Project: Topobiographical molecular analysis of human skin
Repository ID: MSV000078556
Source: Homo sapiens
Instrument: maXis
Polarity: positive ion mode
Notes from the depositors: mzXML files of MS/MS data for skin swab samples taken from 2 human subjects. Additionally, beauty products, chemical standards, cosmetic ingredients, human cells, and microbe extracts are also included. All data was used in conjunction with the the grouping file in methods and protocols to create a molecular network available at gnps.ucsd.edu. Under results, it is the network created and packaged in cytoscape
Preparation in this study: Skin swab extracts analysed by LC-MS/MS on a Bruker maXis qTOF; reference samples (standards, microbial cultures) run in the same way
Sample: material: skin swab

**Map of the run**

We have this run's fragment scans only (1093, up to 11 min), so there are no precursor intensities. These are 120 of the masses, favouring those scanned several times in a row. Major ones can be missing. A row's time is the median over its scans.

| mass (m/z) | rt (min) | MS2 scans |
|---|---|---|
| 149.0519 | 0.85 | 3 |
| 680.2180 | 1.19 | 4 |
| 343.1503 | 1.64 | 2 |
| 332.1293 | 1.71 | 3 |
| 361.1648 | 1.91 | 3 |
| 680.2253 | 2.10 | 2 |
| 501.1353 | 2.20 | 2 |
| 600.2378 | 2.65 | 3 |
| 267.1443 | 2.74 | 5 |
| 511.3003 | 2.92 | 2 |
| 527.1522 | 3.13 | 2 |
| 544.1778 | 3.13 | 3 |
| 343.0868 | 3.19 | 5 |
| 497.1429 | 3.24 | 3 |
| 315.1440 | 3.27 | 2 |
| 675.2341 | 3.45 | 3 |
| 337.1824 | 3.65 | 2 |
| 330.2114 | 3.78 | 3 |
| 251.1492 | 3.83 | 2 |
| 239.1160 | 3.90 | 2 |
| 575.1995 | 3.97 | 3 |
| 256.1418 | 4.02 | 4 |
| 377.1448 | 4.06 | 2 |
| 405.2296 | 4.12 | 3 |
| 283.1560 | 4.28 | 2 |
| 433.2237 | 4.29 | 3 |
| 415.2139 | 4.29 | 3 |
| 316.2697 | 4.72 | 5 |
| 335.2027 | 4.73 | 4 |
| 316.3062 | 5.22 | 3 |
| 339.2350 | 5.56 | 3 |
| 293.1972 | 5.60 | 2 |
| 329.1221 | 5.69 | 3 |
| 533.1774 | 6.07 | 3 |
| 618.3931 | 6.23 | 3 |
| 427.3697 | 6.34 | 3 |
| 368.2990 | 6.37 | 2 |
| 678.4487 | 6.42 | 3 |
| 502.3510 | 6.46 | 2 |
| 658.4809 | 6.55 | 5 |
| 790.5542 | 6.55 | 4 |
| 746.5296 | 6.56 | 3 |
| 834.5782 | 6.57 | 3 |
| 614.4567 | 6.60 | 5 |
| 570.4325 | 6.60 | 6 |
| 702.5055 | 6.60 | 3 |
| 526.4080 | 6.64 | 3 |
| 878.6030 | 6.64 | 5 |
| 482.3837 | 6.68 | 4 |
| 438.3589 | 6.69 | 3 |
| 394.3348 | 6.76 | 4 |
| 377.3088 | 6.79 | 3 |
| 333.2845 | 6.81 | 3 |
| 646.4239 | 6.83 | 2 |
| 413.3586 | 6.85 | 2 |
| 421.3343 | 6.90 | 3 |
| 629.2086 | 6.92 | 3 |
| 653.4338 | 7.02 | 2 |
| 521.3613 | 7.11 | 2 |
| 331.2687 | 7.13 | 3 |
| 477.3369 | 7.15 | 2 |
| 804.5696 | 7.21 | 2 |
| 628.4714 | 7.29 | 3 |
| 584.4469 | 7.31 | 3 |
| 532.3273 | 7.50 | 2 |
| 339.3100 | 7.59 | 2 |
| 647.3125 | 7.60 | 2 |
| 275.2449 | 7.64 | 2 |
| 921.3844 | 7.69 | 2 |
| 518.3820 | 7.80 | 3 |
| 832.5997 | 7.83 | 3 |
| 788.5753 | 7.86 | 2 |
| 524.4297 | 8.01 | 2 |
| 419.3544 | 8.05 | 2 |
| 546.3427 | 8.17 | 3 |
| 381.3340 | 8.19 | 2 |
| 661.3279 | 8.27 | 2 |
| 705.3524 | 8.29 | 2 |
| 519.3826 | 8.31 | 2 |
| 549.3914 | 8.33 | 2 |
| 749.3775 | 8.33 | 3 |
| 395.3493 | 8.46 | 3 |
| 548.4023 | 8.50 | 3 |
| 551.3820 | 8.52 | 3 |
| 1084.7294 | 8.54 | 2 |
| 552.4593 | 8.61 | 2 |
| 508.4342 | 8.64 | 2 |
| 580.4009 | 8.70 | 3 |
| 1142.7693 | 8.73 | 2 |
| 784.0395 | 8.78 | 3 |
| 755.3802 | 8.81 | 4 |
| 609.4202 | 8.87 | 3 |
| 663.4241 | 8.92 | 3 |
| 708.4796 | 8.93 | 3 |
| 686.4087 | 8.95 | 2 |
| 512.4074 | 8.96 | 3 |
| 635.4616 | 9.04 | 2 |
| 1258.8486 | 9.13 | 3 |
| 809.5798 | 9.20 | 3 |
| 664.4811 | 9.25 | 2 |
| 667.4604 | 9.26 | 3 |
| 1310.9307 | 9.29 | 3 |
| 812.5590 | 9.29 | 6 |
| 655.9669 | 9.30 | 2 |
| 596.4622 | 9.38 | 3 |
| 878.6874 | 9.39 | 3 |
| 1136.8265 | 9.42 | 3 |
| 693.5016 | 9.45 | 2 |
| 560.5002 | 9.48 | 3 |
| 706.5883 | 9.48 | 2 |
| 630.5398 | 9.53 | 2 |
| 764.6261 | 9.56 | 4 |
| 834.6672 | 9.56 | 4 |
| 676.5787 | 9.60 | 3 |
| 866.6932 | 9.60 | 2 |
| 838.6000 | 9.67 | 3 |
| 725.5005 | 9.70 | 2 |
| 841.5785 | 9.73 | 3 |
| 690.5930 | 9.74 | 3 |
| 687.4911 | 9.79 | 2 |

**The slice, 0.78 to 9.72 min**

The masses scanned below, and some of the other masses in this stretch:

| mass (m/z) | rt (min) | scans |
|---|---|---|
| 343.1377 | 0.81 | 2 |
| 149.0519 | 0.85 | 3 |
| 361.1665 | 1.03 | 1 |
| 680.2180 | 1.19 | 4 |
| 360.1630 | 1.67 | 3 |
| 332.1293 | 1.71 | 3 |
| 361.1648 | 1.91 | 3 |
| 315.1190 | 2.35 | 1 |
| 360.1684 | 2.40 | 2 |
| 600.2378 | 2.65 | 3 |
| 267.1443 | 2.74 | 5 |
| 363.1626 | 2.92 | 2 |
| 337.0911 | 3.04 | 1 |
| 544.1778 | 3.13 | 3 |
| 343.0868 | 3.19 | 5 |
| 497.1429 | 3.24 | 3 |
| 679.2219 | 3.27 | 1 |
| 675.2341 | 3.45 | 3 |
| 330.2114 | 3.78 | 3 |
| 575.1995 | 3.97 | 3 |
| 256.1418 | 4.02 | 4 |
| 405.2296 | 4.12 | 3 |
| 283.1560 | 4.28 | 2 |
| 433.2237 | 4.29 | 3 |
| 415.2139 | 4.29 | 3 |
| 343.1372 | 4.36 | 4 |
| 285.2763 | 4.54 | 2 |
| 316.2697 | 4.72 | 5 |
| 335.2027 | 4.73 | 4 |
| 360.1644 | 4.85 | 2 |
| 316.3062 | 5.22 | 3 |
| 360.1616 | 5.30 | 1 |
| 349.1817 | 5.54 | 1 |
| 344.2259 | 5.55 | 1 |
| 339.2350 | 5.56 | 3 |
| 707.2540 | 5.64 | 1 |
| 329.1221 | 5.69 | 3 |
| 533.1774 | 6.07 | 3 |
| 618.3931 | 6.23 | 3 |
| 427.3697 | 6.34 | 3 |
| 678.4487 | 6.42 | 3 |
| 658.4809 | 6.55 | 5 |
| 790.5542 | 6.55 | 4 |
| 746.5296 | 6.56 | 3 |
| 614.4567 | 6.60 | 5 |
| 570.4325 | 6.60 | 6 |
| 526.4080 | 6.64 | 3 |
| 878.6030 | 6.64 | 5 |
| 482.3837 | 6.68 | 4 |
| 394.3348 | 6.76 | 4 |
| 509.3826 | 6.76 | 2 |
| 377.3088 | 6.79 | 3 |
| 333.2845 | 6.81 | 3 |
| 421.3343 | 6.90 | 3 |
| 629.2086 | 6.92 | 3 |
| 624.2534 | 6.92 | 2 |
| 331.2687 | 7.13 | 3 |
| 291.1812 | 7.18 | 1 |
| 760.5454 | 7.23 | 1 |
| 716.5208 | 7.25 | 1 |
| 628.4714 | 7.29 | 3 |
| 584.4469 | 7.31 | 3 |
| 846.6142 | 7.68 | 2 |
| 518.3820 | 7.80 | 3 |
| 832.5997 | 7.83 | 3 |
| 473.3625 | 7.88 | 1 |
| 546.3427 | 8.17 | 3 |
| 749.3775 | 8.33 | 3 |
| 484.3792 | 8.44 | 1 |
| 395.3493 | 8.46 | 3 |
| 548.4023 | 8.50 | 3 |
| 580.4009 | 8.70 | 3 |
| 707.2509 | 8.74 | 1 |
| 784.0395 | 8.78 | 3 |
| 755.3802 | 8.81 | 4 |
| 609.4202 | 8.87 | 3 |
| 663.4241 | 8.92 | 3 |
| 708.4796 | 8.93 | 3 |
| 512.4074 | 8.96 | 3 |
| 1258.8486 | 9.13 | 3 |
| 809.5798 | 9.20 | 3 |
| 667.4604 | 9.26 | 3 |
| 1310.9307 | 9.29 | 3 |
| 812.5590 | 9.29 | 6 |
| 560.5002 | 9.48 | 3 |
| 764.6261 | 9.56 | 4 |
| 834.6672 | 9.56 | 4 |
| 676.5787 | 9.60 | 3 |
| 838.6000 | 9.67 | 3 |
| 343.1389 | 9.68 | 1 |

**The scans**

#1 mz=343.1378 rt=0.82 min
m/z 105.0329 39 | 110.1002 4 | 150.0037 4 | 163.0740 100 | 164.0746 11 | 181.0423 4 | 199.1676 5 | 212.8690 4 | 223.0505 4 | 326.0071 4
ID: Ion formula probably C16H23O8+. This ion alone may not settle the call.
Annotated peaks: 163.0740 = C10H11O2+ | 105.0329 = C7H5O+

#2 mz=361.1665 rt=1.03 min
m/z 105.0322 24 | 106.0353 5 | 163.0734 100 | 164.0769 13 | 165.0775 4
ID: Ion formula probably C20H25O6+. This ion alone may not settle the call.
Annotated peaks: 163.0734 = C10H11O2+ | 105.0322 = C7H5O+

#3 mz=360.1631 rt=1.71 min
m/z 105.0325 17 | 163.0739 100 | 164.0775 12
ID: Ion formula probably C16H26NO8+. A better scan would help confirm this.
Annotated peaks: 163.0739 = C10H11O2+ | 105.0325 = C7H5O+

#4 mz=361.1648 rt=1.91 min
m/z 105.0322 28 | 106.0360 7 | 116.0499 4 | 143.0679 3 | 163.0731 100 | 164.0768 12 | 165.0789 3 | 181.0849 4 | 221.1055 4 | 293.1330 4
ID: Ion formula probably C20H25O6+. This ion alone may not settle the call.
Annotated peaks: 163.0731 = C10H11O2+ | 105.0322 = C7H5O+

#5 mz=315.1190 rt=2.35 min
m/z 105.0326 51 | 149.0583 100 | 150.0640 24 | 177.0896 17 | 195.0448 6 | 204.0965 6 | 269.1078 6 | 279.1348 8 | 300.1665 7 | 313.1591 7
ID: [M+H]+ of C18H18O5, probably Diethylene glycol dibenzoate, O=C(OCCOCCOC(=O)c1ccccc1)c1ccccc1.
Annotated peaks: 195.0448 = C13H7O2+ | 177.0896 = C11H13O2+ | 149.0583 = C9H9O2+ (*CCOC(=O)c1ccccc1) | 105.0326 = C7H5O+ benzoyl
Possible structures for C18H18O5 [M+H]+ (probability): Diethylene glycol dibenzoate, O=C(OCCOCCOC(=O)c1ccccc1)c1ccccc1 83% | other 17%

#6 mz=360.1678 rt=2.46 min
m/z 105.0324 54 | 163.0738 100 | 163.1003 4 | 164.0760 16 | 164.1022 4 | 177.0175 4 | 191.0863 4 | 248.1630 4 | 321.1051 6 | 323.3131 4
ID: Ion formula probably C16H26NO8+. A better scan would help confirm this.
Annotated peaks: 248.1630 = C15H22NO2+ | 177.0175 = C9H5O4+ | 163.0738 = C10H11O2+ | 105.0324 = C7H5O+

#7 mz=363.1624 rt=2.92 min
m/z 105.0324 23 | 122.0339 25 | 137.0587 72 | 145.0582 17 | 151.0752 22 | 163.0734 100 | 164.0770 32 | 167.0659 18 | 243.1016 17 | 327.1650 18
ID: Ion formula probably C20H24FO5+. A better scan would help confirm this.
Annotated peaks: 163.0734 = C10H11O2+

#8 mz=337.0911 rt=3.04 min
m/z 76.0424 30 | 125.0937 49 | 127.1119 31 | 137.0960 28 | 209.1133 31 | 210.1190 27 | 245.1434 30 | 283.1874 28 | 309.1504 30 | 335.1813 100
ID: Ion formula probably C16H17O8+. This ion alone may not settle the call.

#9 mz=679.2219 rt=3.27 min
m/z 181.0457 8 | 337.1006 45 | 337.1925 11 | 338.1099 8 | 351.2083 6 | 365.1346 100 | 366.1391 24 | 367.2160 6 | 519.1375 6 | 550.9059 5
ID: Ion formula probably C30H40NaO16+. This ion alone may not settle the call.
Annotated peaks: 519.1375 = C21H27O15+ | 181.0457 = C7H10NaO4+

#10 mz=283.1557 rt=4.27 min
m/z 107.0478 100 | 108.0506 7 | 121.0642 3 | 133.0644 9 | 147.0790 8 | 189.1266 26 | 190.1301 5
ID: Ion formula probably C15H23O5+.
Annotated peaks: 189.1266 = C13H17O+ (loss of C2H6O4) | 147.0790 = C10H11O+ | 133.0644 = C9H9O+ | 107.0478 = C7H7O+

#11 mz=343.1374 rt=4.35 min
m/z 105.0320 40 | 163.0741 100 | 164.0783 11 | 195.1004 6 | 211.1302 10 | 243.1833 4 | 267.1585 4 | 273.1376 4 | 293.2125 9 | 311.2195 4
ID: Ion formula probably C16H23O8+. This ion alone may not settle the call.
Annotated peaks: 211.1302 = C12H19O3+ | 195.1004 = C11H15O3+ | 163.0741 = C10H11O2+ | 105.0320 = C7H5O+

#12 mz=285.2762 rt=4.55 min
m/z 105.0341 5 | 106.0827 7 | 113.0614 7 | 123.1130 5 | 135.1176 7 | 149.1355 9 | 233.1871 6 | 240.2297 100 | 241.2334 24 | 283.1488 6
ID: Ion formula probably C18H37O2+. A better scan would help confirm this.

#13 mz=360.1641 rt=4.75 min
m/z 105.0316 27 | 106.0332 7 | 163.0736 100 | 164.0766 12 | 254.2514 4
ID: Ion C16H26NO8+, likely [M+NH4]+ of C16H22O8; structure open. A better scan would help confirm this.
Annotated peaks: 163.0736 = C10H11O2+ | 105.0316 = C7H5O+

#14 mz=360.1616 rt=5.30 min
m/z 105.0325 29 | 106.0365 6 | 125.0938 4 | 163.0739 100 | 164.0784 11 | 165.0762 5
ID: Ion formula probably C16H26NO8+. A better scan would help confirm this.
Annotated peaks: 163.0739 = C10H11O2+ | 105.0325 = C7H5O+

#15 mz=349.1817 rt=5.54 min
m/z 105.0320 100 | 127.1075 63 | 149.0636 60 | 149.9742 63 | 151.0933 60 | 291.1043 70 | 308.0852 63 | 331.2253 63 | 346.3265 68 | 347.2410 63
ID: Ion formula probably C14H30NaO8+. This ion alone may not settle the call.

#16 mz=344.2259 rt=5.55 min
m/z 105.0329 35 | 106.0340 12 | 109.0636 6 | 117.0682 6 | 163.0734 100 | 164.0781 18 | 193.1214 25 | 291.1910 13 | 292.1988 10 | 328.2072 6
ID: [M+NH4]+ of C14H30O8, probably heptaethylene glycol, OCCOCCOCCOCCOCCOCCOCCO. A better scan would help confirm this.
Annotated peaks: 163.0734 = C10H11O2+ | 117.0682 = C9H9+ | 109.0636 = C7H9O+ | 105.0329 = C7H5O+
Possible structures for C14H30O8 [M+NH4]+ (probability): heptaethylene glycol, OCCOCCOCCOCCOCCOCCOCCO 86% | other 14%

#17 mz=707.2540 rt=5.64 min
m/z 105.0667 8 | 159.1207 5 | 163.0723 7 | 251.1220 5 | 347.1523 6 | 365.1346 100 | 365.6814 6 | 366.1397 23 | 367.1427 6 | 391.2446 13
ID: Ion formula probably C32H44NaO16+. A better scan would help confirm this.
Annotated peaks: 347.1523 = C12H27O11+ | 251.1220 = C12H20NaO4+ | 163.0723 = C8H12NaO2+

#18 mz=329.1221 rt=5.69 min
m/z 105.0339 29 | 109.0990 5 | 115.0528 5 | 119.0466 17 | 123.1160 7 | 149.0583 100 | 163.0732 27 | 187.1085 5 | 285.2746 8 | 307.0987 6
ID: Ion C16H17N4O4+, likely [M+H]+ of C16H16N4O4; structure open. A better scan would help confirm this.
Annotated peaks: 149.0583 = C9H9O2+ | 115.0528 = C9H7+ | 109.0990 = C8H13+ | 105.0339 = C7H5O+

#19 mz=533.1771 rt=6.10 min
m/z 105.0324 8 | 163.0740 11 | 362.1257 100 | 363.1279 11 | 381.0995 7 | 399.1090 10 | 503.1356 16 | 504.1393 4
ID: Ion formula probably C30H29O9+. This ion alone may not settle the call.
Annotated peaks: 503.1356 = C28H23O9+ (loss of C2H6) | 399.1090 = C21H19O8+ | 163.0740 = C10H11O2+ | 105.0324 = C7H5O+

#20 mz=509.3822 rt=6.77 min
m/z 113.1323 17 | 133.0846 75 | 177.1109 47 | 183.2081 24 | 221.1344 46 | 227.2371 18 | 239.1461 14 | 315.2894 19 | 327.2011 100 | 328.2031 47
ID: Ion formula probably C30H53O6+. A better scan would help confirm this.

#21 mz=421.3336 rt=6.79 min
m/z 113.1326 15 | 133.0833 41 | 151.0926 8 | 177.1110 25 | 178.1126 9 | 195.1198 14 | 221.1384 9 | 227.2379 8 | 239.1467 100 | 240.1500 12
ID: Ion formula probably C26H45O4+. A better scan would help confirm this. Much of the strong signal is not assigned to this ion.

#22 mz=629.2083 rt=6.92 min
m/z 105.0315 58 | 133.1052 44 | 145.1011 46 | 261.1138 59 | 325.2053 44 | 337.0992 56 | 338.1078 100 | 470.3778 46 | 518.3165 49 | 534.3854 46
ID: Ion formula probably C26H38NaO16+. This ion alone may not settle the call.

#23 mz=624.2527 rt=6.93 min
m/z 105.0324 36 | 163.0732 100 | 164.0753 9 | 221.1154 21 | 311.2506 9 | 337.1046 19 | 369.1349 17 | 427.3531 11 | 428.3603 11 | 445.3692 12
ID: Ion formula probably C26H42NO16+. A better scan would help confirm this.
Annotated peaks: 369.1349 = C14H25O11+ | 337.1046 = C20H17O5+ | 221.1154 = C13H17O3+ | 163.0732 = C10H11O2+ | 105.0324 = C7H5O+

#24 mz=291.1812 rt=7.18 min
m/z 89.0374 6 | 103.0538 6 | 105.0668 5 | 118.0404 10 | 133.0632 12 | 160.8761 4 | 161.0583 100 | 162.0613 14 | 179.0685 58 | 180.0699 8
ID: Ion formula probably C15H23N4O2+.
Annotated peaks: 161.0583 = C10H9O2+ | 133.0632 = C9H9O+ | 118.0404 = C6H4N3+ | 105.0668 = C3H9N2O2+ | 103.0538 = C8H7+ | 89.0374 = C7H5+
Possible structures for C15H22N4O2 [M+H]+ (probability): COc1ccc(C=CC(=O)NCCCCNC(=N)N)cc1 (in silico) 16% | other 84%

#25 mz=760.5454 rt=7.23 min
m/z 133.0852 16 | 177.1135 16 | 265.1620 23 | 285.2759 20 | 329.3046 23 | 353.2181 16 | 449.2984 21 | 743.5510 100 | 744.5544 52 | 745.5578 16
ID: Ion formula probably C37H78NO14+.

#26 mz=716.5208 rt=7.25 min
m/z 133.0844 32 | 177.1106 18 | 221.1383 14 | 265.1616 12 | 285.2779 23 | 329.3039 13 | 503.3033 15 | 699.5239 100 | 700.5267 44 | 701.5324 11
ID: Ion formula probably C35H74NO13+.

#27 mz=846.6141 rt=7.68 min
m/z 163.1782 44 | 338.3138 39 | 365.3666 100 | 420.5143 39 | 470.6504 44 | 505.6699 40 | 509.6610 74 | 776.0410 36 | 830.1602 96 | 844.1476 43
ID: Ion formula probably C46H89NO10P+. A better scan would help confirm this. Much of the strong signal is not assigned to this ion.

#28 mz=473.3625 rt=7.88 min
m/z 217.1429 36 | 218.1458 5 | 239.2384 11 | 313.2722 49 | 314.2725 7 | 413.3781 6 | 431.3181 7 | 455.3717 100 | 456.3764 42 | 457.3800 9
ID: Ion formula probably C30H49O4+. Much of the strong signal is not assigned to this ion.

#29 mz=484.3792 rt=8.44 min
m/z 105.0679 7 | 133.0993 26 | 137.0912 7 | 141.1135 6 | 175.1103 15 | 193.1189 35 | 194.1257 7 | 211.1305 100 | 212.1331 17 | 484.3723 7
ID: Ion formula probably C31H50NO3+.
Annotated peaks: 484.3723 = C31H50NO3+ (precursor) | 211.1305 = C12H19O3+ | 175.1103 = C12H15O+ | 133.0993 = C10H13+ | 105.0679 = C8H9+

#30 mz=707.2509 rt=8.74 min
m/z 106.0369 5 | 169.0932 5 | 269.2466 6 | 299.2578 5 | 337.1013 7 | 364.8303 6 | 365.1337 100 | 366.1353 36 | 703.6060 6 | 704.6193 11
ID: Ion formula probably C32H44NaO16+.
Annotated peaks: 299.2578 = C18H35O3+ | 269.2466 = C17H33O2+

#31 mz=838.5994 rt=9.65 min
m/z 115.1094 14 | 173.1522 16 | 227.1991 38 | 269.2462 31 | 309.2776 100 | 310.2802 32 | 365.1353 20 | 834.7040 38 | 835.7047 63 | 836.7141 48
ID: Ion formula probably C45H85NNaO11+. This ion alone may not settle the call.

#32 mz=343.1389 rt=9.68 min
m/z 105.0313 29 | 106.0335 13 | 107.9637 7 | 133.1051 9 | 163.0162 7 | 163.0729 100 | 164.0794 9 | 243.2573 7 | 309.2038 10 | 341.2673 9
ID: Ion formula probably C16H23O8+. This ion alone may not settle the call.
Annotated peaks: 163.0729 = C10H11O2+ | 105.0313 = C7H5O+

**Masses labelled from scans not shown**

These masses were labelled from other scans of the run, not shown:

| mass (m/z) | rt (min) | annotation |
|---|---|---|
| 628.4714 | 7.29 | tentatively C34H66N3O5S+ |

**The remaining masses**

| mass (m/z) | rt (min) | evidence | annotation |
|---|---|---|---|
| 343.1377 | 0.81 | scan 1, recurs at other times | tentatively C16H23O8+ (perhaps background, or a peak's tail) |
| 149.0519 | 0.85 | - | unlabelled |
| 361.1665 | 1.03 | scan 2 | tentatively C20H25O6+ |
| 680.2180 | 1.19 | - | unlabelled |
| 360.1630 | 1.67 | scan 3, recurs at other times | tentatively C16H26NO8+ (perhaps background, or a peak's tail) |
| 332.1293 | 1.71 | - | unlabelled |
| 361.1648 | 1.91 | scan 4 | tentatively C20H25O6+ |
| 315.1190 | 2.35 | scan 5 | likely Diethylene glycol dibenzoate, C18H18O5 [M+H]+, usually a lab contaminant |
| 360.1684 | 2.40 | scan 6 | tentatively C16H26NO8+ |
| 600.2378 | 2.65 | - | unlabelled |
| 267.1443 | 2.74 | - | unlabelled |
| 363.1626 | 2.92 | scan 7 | tentatively C20H24FO5+ |
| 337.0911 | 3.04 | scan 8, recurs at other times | tentatively C16H17O8+ (perhaps background, or a peak's tail) |
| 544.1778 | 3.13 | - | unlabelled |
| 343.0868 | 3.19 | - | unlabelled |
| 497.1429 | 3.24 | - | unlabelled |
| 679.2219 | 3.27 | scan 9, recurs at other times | tentatively C30H40NaO16+ (perhaps background, or a peak's tail) |
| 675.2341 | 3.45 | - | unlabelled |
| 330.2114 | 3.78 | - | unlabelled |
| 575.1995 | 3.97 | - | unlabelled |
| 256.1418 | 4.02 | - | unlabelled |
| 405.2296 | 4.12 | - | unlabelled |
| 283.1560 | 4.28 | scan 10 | tentatively C15H23O5+ |
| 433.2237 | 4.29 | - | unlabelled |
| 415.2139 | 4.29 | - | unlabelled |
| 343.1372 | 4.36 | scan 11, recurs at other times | tentatively C16H23O8+ (perhaps background, or a peak's tail) |
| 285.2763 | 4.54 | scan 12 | tentatively C18H37O2+ |
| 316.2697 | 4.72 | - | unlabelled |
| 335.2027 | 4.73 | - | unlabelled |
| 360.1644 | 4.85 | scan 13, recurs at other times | probably C16H22O8 [M+NH4]+ (perhaps background, or a peak's tail) |
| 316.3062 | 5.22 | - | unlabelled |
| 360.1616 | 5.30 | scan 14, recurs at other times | tentatively C16H26NO8+ (perhaps background, or a peak's tail) |
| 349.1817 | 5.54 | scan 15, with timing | probably [M+Na]+ of the molecule that gives 344.2259 (likely heptaethylene glycol), usually a lab contaminant |
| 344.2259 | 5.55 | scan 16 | likely heptaethylene glycol, C14H30O8 [M+NH4]+, usually a lab contaminant |
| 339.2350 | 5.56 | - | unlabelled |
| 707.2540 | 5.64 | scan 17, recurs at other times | tentatively C32H44NaO16+ (perhaps background, or a peak's tail) |
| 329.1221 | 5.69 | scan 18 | probably C16H16N4O4 [M+H]+ |
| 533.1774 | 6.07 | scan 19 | tentatively C30H29O9+ |
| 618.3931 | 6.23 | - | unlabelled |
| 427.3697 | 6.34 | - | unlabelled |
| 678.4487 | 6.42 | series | probably a PEG-type polymer or detergent, one of a series with steps of C2H4O |
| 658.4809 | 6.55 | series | probably a PEG-type polymer or detergent, one of a series with steps of C2H4O |
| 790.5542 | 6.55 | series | probably a PEG-type polymer or detergent, one of a series with steps of C2H4O |
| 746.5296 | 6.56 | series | probably a PEG-type polymer or detergent, one of a series with steps of C2H4O |
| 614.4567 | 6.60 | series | probably a PEG-type polymer or detergent, one of a series with steps of C2H4O |
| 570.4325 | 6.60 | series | probably a PEG-type polymer or detergent, one of a series with steps of C2H4O |
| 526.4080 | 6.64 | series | probably a PEG-type polymer or detergent, one of a series with steps of C2H4O |
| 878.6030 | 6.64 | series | probably a PEG-type polymer or detergent, one of a series with steps of C2H4O |
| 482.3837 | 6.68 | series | probably a PEG-type polymer or detergent, one of a series with steps of C2H4O |
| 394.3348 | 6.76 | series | probably a PEG-type polymer or detergent, one of a series with steps of C2H4O |
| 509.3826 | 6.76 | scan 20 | tentatively C30H53O6+, in a PEG-type series, so probably a contaminant |
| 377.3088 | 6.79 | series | probably a PEG-type polymer or detergent, one of a series with steps of C2H4O |
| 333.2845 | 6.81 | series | probably a PEG-type polymer or detergent, one of a series with steps of C2H4O |
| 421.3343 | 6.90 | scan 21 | tentatively C26H45O4+ (the spectrum may be mixed), in a PEG-type series, so probably a contaminant |
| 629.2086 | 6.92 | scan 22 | tentatively C26H38NaO16+ |
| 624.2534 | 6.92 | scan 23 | tentatively C26H42NO16+ |
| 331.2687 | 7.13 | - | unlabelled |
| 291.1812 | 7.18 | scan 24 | tentatively C15H23N4O2+ |
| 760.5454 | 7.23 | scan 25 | tentatively C37H78NO14+, in a PEG-type series, so probably a contaminant |
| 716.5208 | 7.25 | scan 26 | tentatively C35H74NO13+, in a PEG-type series, so probably a contaminant |
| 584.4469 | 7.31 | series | probably a PEG-type polymer or detergent, one of a series with steps of C2H4O |
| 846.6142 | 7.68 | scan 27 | tentatively C46H89NO10P+ (the spectrum may be mixed) |
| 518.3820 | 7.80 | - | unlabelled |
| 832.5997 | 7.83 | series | probably a PEG-type polymer or detergent, one of a series with steps of C2H4O |
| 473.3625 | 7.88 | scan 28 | tentatively C30H49O4+ (the spectrum may be mixed) |
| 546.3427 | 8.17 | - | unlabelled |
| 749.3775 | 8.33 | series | probably a PEG-type polymer or detergent, one of a series with steps of C2H4O |
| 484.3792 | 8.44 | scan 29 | tentatively C31H50NO3+ |
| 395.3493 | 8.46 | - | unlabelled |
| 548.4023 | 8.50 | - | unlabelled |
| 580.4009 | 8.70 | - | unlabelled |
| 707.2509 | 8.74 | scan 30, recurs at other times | tentatively C32H44NaO16+ (perhaps background, or a peak's tail) |
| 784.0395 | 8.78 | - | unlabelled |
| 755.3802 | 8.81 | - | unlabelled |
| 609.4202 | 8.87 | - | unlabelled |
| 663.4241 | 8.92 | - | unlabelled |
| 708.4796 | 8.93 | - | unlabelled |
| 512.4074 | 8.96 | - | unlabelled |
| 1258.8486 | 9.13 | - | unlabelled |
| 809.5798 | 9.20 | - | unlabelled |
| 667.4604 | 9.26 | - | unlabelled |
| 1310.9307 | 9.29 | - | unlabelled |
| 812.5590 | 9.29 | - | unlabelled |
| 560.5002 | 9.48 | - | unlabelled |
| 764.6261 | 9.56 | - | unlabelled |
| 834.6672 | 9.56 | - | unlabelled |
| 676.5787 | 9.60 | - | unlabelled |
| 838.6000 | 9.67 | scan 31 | tentatively C45H85NNaO11+ |
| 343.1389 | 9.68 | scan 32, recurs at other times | tentatively C16H23O8+ (perhaps background, or a peak's tail) |

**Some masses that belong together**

- At 5.55 min, 2 masses probably come from one molecule, likely heptaethylene glycol (C14H30O8), usually a lab contaminant: 344.2259 [M+NH4]+ and 349.1817 [M+Na]+.